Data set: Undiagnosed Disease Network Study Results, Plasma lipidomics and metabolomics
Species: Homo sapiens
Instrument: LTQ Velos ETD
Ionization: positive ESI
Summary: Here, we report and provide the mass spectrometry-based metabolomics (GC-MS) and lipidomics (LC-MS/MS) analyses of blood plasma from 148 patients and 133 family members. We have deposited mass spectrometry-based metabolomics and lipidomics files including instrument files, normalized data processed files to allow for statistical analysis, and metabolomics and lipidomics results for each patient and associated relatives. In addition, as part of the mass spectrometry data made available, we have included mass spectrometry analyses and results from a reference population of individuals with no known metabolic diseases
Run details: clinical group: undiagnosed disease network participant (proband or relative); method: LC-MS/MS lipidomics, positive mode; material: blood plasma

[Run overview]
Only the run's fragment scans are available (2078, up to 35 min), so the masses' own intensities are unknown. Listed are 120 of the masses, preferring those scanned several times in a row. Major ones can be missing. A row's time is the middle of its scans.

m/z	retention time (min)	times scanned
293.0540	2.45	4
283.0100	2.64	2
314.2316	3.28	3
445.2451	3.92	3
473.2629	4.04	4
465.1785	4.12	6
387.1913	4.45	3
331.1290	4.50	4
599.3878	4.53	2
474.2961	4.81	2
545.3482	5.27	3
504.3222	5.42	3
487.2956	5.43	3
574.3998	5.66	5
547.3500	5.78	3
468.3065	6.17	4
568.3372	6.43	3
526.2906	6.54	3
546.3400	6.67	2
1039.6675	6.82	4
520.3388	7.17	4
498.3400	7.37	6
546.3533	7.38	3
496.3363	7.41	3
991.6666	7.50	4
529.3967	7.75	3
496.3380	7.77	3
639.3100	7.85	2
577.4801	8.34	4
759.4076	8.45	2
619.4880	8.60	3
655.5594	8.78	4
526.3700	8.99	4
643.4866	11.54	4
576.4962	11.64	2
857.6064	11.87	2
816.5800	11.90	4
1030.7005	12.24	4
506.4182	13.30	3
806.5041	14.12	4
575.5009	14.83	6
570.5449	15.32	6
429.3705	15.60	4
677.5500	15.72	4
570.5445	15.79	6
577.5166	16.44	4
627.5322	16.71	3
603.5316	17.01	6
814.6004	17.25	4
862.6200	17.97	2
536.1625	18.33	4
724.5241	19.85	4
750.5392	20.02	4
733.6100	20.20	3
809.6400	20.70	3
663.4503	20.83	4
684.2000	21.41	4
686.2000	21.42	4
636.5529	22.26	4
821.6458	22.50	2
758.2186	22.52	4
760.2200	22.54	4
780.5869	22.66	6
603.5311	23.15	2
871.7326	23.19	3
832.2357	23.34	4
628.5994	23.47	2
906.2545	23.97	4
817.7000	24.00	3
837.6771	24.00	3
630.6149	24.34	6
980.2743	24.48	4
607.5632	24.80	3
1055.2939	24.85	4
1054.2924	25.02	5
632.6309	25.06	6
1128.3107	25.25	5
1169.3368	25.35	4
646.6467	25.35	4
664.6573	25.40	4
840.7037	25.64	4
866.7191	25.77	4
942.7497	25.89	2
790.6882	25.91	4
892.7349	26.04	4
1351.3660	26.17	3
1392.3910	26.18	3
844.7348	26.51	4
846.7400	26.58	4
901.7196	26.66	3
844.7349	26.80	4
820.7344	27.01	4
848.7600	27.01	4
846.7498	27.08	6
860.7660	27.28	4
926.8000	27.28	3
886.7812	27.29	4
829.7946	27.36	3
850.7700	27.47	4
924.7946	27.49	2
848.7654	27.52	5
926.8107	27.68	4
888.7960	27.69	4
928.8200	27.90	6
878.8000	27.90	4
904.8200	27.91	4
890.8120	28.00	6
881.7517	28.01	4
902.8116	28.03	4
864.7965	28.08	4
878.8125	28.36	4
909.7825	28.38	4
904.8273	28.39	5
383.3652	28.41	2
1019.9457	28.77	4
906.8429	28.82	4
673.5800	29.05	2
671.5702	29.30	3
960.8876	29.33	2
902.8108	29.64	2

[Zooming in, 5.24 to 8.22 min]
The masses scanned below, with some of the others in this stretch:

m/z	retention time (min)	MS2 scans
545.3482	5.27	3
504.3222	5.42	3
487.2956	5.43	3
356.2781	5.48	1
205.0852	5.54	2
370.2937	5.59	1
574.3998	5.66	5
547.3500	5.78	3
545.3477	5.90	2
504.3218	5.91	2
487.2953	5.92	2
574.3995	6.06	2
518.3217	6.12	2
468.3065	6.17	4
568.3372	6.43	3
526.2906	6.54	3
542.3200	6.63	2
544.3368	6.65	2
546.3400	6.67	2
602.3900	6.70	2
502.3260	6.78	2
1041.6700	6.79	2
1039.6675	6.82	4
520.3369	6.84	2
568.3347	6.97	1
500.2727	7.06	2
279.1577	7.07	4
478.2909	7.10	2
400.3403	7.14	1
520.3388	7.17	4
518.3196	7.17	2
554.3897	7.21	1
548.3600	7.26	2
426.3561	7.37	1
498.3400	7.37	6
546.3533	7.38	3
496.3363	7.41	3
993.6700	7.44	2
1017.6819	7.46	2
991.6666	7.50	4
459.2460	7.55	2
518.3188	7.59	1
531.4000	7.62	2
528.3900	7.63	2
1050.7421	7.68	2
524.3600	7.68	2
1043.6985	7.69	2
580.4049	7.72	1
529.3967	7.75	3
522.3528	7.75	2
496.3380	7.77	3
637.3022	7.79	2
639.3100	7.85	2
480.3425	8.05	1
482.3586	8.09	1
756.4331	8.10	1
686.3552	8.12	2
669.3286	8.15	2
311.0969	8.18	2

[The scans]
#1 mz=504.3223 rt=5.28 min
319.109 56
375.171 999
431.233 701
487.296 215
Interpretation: Ion formula probably C29H47NO4P+.
Candidates for C29H43O4P [M+NH4]+, with the chance of each: 47% CC(C)(C)c1cc2c(c(C(C)(C)C)c1)OP(=O)(O)Oc1c(cc(C(C)(C)C)cc1C(C)(C)C)C2; 53% none of these
Assigned peaks: 319.109 = C17H20O4P+ (loss of C12H27N); 375.171 = C21H28O4P+ (loss of C8H19N); 431.233 = C25H36O4P+ (loss of C4H11N); 487.296 = C29H44O4P+ (loss of NH3)

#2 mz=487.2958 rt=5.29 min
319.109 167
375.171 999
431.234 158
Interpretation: [M+H]+ of C29H43O4P; best candidate, uncertain: CC(C)(C)c1cc2c(c(C(C)(C)C)c1)OP(=O)(O)Oc1c(cc(C(C)(C)C)cc1C(C)(C)C)C2. Class: Organic phosphoric acids and derivatives.
Candidates for C29H43O4P [M+H]+, with the chance of each: 53% CC(C)(C)c1cc2c(c(C(C)(C)C)c1)OP(=O)(O)Oc1c(cc(C(C)(C)C)cc1C(C)(C)C)C2; 4% CC(C)(C)c1ccc2c(C(C)(C)C)c1Cc1c(C(C)(C)C)ccc(c1C(C)(C)C)OP(=O)(O)O2; 4% COP1(=O)Oc2c(cc(C(C)(C)C)cc2C(C)(C)C)-c2cc(C(C)(C)C)cc(C(C)(C)C)c2O1; 4% CC(C)(C)c1cc2c(c(C(C)(C)C)c1)Cc1c(cc(C(C)(C)C)cc1C(C)(C)C)OP(=O)(O)O2; 35% none of these
Assigned peaks: 319.109 = C17H20O4P+ (loss of C12H24); 375.171 = C21H28O4P+ (loss of C8H16); 431.234 = C25H36O4P+ (loss of C4H8)

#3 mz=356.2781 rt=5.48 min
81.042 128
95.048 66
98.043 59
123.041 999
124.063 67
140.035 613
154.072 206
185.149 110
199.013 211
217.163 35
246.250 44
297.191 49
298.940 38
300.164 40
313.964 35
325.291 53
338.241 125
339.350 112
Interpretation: Ion formula probably C20H38NO4+. Much of the strong signal is not assigned to this ion.

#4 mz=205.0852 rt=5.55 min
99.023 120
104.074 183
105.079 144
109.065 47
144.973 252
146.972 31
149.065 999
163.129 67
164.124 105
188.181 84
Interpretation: Ion formula probably C12H13O3+. This scan alone may not settle the call. Much of the strong signal is not assigned to this ion.

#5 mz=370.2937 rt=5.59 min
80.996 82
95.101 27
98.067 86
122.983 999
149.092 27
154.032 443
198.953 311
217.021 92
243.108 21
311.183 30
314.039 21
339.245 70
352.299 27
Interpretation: Ion formula C21H40NO4+; adduct and structure open. This scan alone may not settle the call. Much of the strong signal is not assigned to this ion.

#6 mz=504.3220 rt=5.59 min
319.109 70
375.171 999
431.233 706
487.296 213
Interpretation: This mass peaks at the same time as that of scan 2, and the two masses fit one molecule, C29H43O4P, as [M+H]+ there and [M+NH4]+ here. That would make the ion C29H47NO4P+.
Candidates for C29H43O4P [M+NH4]+, with the chance of each: 47% CC(C)(C)c1cc2c(c(C(C)(C)C)c1)OP(=O)(O)Oc1c(cc(C(C)(C)C)cc1C(C)(C)C)C2; 53% none of these
Assigned peaks: 319.109 = C17H20O4P+ (loss of C12H27N); 375.171 = C21H28O4P+ (loss of C8H19N); 431.233 = C25H36O4P+ (loss of C4H11N); 487.296 = C29H44O4P+ (loss of NH3)

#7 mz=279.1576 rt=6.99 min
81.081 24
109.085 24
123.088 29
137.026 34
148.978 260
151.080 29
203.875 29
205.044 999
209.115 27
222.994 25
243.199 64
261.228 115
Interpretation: Ion formula C16H23O4+; adduct and structure open. This scan alone may not settle the call. Much of the strong signal is not assigned to this ion.

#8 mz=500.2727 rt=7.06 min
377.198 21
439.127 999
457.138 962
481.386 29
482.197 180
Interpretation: Ion formula C23H44NNaO7P+; adduct and structure open. This scan alone may not settle the call. Much of the strong signal is not assigned to this ion.

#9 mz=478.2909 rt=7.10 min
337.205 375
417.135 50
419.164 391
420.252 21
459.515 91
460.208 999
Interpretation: Ion formula C23H45NO7P+; adduct and structure open. This scan alone may not settle the call. Much of the strong signal is not assigned to this ion.

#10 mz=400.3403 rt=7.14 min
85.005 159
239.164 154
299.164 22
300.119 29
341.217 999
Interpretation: Ion formula C23H46NO4+; adduct and structure open. This scan alone may not settle the call. Much of the strong signal is not assigned to this ion.

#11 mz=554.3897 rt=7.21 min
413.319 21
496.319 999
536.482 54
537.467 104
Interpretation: Ion formula probably C26H57N3O7P+. This scan alone may not settle the call.

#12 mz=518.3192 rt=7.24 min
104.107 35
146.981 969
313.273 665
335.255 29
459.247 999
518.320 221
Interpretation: A weak lead: LPC 16:0, C24H50NO7P, [M+Na]+.
Assigned peaks: 146.981 = C2H5NaO4P+; 313.273 = C19H37O3+; 459.247 = C21H41NaO7P+ (loss of C3H9N); 518.320 = C24H50NNaO7P+ precursor

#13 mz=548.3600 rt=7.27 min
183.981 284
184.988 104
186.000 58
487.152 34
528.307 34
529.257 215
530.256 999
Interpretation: Ion formula probably C28H53NO7P+. What was isolated is the M+2 isotope of that ion.

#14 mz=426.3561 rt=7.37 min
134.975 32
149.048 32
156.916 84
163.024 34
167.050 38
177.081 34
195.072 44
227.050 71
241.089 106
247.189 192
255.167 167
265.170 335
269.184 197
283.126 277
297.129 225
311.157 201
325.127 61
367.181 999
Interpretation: Ion formula probably C25H48NO4+. This scan alone may not settle the call. Much of the strong signal is not assigned to this ion.

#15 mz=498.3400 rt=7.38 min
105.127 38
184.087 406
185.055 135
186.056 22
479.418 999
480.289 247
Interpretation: Ion formula probably C27H48NO7+. Much of the strong signal is not assigned to this ion.

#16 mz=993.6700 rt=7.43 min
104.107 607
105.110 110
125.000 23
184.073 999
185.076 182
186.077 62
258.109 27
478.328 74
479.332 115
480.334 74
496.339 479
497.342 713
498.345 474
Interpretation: Ion formula probably C48H101N2O14P2+. What was isolated is the M+2 isotope of that ion.

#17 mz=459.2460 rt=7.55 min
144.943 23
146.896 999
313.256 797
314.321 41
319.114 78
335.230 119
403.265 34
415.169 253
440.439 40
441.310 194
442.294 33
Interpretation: Ion formula probably C21H41NaO7P+. This scan alone may not settle the call.

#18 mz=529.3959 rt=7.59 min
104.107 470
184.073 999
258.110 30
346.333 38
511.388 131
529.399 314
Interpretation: Precursor loses H2O to 511.388. Tentative formulas, best first: C32H53N2O4+, score 0.76. The first would be C32H52N2O4 as [M+H]+. Assuming C32H53N2O4+: fragment formulas: 511.388 C32H51N2O3+, 104.107 C5H14NO+. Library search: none.

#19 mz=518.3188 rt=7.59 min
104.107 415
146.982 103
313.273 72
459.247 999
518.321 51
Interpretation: Likely the lipid LPC 16:0 (C24H50NO7P, [M+Na]+).
Assigned peaks: 104.107 = C5H14NO+; 146.982 = C2H5NaO4P+; 313.273 = C19H37O3+; 459.247 = C21H41NaO7P+ (loss of C3H9N); 518.321 = C24H50NNaO7P+ precursor

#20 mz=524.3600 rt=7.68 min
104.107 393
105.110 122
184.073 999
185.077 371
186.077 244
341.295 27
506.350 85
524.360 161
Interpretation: Ion formula probably C26H53NO7P+. What was isolated is the M+2 isotope of that ion.

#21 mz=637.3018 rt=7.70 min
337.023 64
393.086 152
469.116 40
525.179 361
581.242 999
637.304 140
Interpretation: Precursor loses C4H8 to 581.242. Tentative formulas, best first: C29H49O15+, score 0.50. The first would be C29H48O15 as [M+H]+. Assuming C29H49O15+: assigned ions: 581.242 C25H41O15+, 525.179 C21H33O15+, 393.086 C11H21O15+. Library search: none.

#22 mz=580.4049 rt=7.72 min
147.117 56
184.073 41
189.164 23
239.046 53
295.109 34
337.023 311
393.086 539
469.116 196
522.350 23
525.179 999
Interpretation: Ion formula probably C28H59N3O7P+. This scan alone may not settle the call. Much of the strong signal is not assigned to this ion.

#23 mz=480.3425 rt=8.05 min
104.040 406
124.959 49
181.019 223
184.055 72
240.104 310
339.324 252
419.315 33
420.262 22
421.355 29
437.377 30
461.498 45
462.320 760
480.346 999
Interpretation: Ion formula C24H51NO6P+; adduct and structure open. This scan alone may not settle the call.

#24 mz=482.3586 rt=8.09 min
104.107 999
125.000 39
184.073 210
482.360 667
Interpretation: Likely the lipid LPC O-16:0 (C24H52NO6P, [M+H]+).
Assigned peaks: 104.107 = C5H14NO+; 184.073 = C5H15NO4P+; 482.360 = C24H53NO6P+ precursor

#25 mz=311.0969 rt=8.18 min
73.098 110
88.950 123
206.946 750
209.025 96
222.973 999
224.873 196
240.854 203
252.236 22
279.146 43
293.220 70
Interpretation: Reads as siloxane background ion. This scan alone may not settle the call.

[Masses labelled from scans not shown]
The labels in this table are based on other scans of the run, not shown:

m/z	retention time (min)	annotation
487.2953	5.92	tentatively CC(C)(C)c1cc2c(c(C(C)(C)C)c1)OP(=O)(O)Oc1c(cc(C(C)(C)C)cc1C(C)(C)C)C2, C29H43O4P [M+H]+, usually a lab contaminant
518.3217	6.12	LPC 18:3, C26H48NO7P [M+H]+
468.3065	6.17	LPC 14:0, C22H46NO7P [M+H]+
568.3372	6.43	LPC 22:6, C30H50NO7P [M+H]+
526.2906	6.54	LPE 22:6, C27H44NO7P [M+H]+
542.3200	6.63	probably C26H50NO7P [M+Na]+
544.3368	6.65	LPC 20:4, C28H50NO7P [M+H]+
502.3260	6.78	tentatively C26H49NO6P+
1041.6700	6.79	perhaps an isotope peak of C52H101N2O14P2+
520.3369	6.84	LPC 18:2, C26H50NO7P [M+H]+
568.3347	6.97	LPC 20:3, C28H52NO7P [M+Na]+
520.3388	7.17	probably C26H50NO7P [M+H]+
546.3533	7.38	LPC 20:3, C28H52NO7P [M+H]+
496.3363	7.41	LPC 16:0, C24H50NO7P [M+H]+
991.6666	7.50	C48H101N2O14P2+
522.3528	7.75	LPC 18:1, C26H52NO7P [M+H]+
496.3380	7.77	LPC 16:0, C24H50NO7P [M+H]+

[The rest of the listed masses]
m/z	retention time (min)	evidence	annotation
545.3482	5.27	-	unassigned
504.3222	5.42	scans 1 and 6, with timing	probably [M+NH4]+ of the molecule that gives 487.2956 (C29H43O4P), usually a lab contaminant
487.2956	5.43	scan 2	tentatively CC(C)(C)c1cc2c(c(C(C)(C)C)c1)OP(=O)(O)Oc1c(cc(C(C)(C)C)cc1C(C)(C)C)C2, C29H43O4P [M+H]+, usually a lab contaminant
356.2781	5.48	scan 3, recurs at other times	tentatively C20H38NO4+ (the spectrum may be mixed) (perhaps background, or a peak's tail)
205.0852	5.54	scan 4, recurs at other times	tentatively C12H13O3+ (the spectrum may be mixed) (perhaps background, or a peak's tail)
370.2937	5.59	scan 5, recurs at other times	probably C21H40NO4+ (the spectrum may be mixed) (perhaps background, or a peak's tail)
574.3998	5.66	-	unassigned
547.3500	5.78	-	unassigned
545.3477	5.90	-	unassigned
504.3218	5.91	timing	probably [M+NH4]+ of the molecule that gives 487.2953 (C29H43O4P), usually a lab contaminant
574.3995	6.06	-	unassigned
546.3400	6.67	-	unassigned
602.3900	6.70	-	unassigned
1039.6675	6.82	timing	probably [2M+H]+ of the molecule that gives 520.3369 (LPC 18:2)
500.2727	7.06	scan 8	probably C23H44NNaO7P+ (the spectrum may be mixed)
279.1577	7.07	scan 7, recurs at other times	probably C16H23O4+ (the spectrum may be mixed) (perhaps background, or a peak's tail)
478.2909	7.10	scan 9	probably C23H45NO7P+ (the spectrum may be mixed)
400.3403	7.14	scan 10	probably C23H46NO4+ (the spectrum may be mixed)
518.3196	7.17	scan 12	tentatively LPC 16:0, C24H50NO7P [M+Na]+
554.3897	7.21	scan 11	tentatively C26H57N3O7P+
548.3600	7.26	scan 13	perhaps an isotope peak of C28H53NO7P+
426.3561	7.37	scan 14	tentatively C25H48NO4+ (the spectrum may be mixed)
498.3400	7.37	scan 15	tentatively C27H48NO7+ (the spectrum may be mixed)
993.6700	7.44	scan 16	perhaps an isotope peak of C48H101N2O14P2+
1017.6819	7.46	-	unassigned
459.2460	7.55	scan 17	tentatively C21H41NaO7P+
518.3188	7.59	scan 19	likely LPC 16:0, C24H50NO7P [M+Na]+
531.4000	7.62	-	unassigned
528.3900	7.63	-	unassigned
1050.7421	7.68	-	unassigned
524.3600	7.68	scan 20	perhaps an isotope peak of C26H53NO7P+
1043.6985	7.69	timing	probably [2M+H]+ of the molecule that gives 522.3528 (LPC 18:1)
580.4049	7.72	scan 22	tentatively C28H59N3O7P+ (the spectrum may be mixed)
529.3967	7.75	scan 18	unassigned
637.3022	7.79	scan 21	unassigned
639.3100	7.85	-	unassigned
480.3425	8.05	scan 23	probably C24H51NO6P+
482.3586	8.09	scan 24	likely LPC O-16:0, C24H52NO6P [M+H]+
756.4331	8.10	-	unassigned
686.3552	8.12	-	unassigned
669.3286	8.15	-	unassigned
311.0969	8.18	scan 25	probably a siloxane background ion

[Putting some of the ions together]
- At 5.43 min, 2 masses probably come from one molecule, tentatively CC(C)(C)c1cc2c(c(C(C)(C)C)c1)OP(=O)(O)Oc1c(cc(C(C)(C)C)cc1C(C)(C)C)C2 (C29H43O4P), usually a lab contaminant: 487.2956 [M+H]+ and 504.3222 [M+NH4]+.
- At 5.92 min, 2 masses probably come from one molecule, tentatively CC(C)(C)c1cc2c(c(C(C)(C)C)c1)OP(=O)(O)Oc1c(cc(C(C)(C)C)cc1C(C)(C)C)C2 (C29H43O4P), usually a lab contaminant: 487.2953 [M+H]+ and 504.3218 [M+NH4]+.
- At 6.84 min, 2 masses probably come from one molecule, LPC 18:2 (C26H50NO7P): 520.3369 [M+H]+ and 1039.6675 [2M+H]+.
- At 7.75 min, 2 masses probably come from one molecule, LPC 18:1 (C26H52NO7P): 522.3528 [M+H]+ and 1043.6985 [2M+H]+.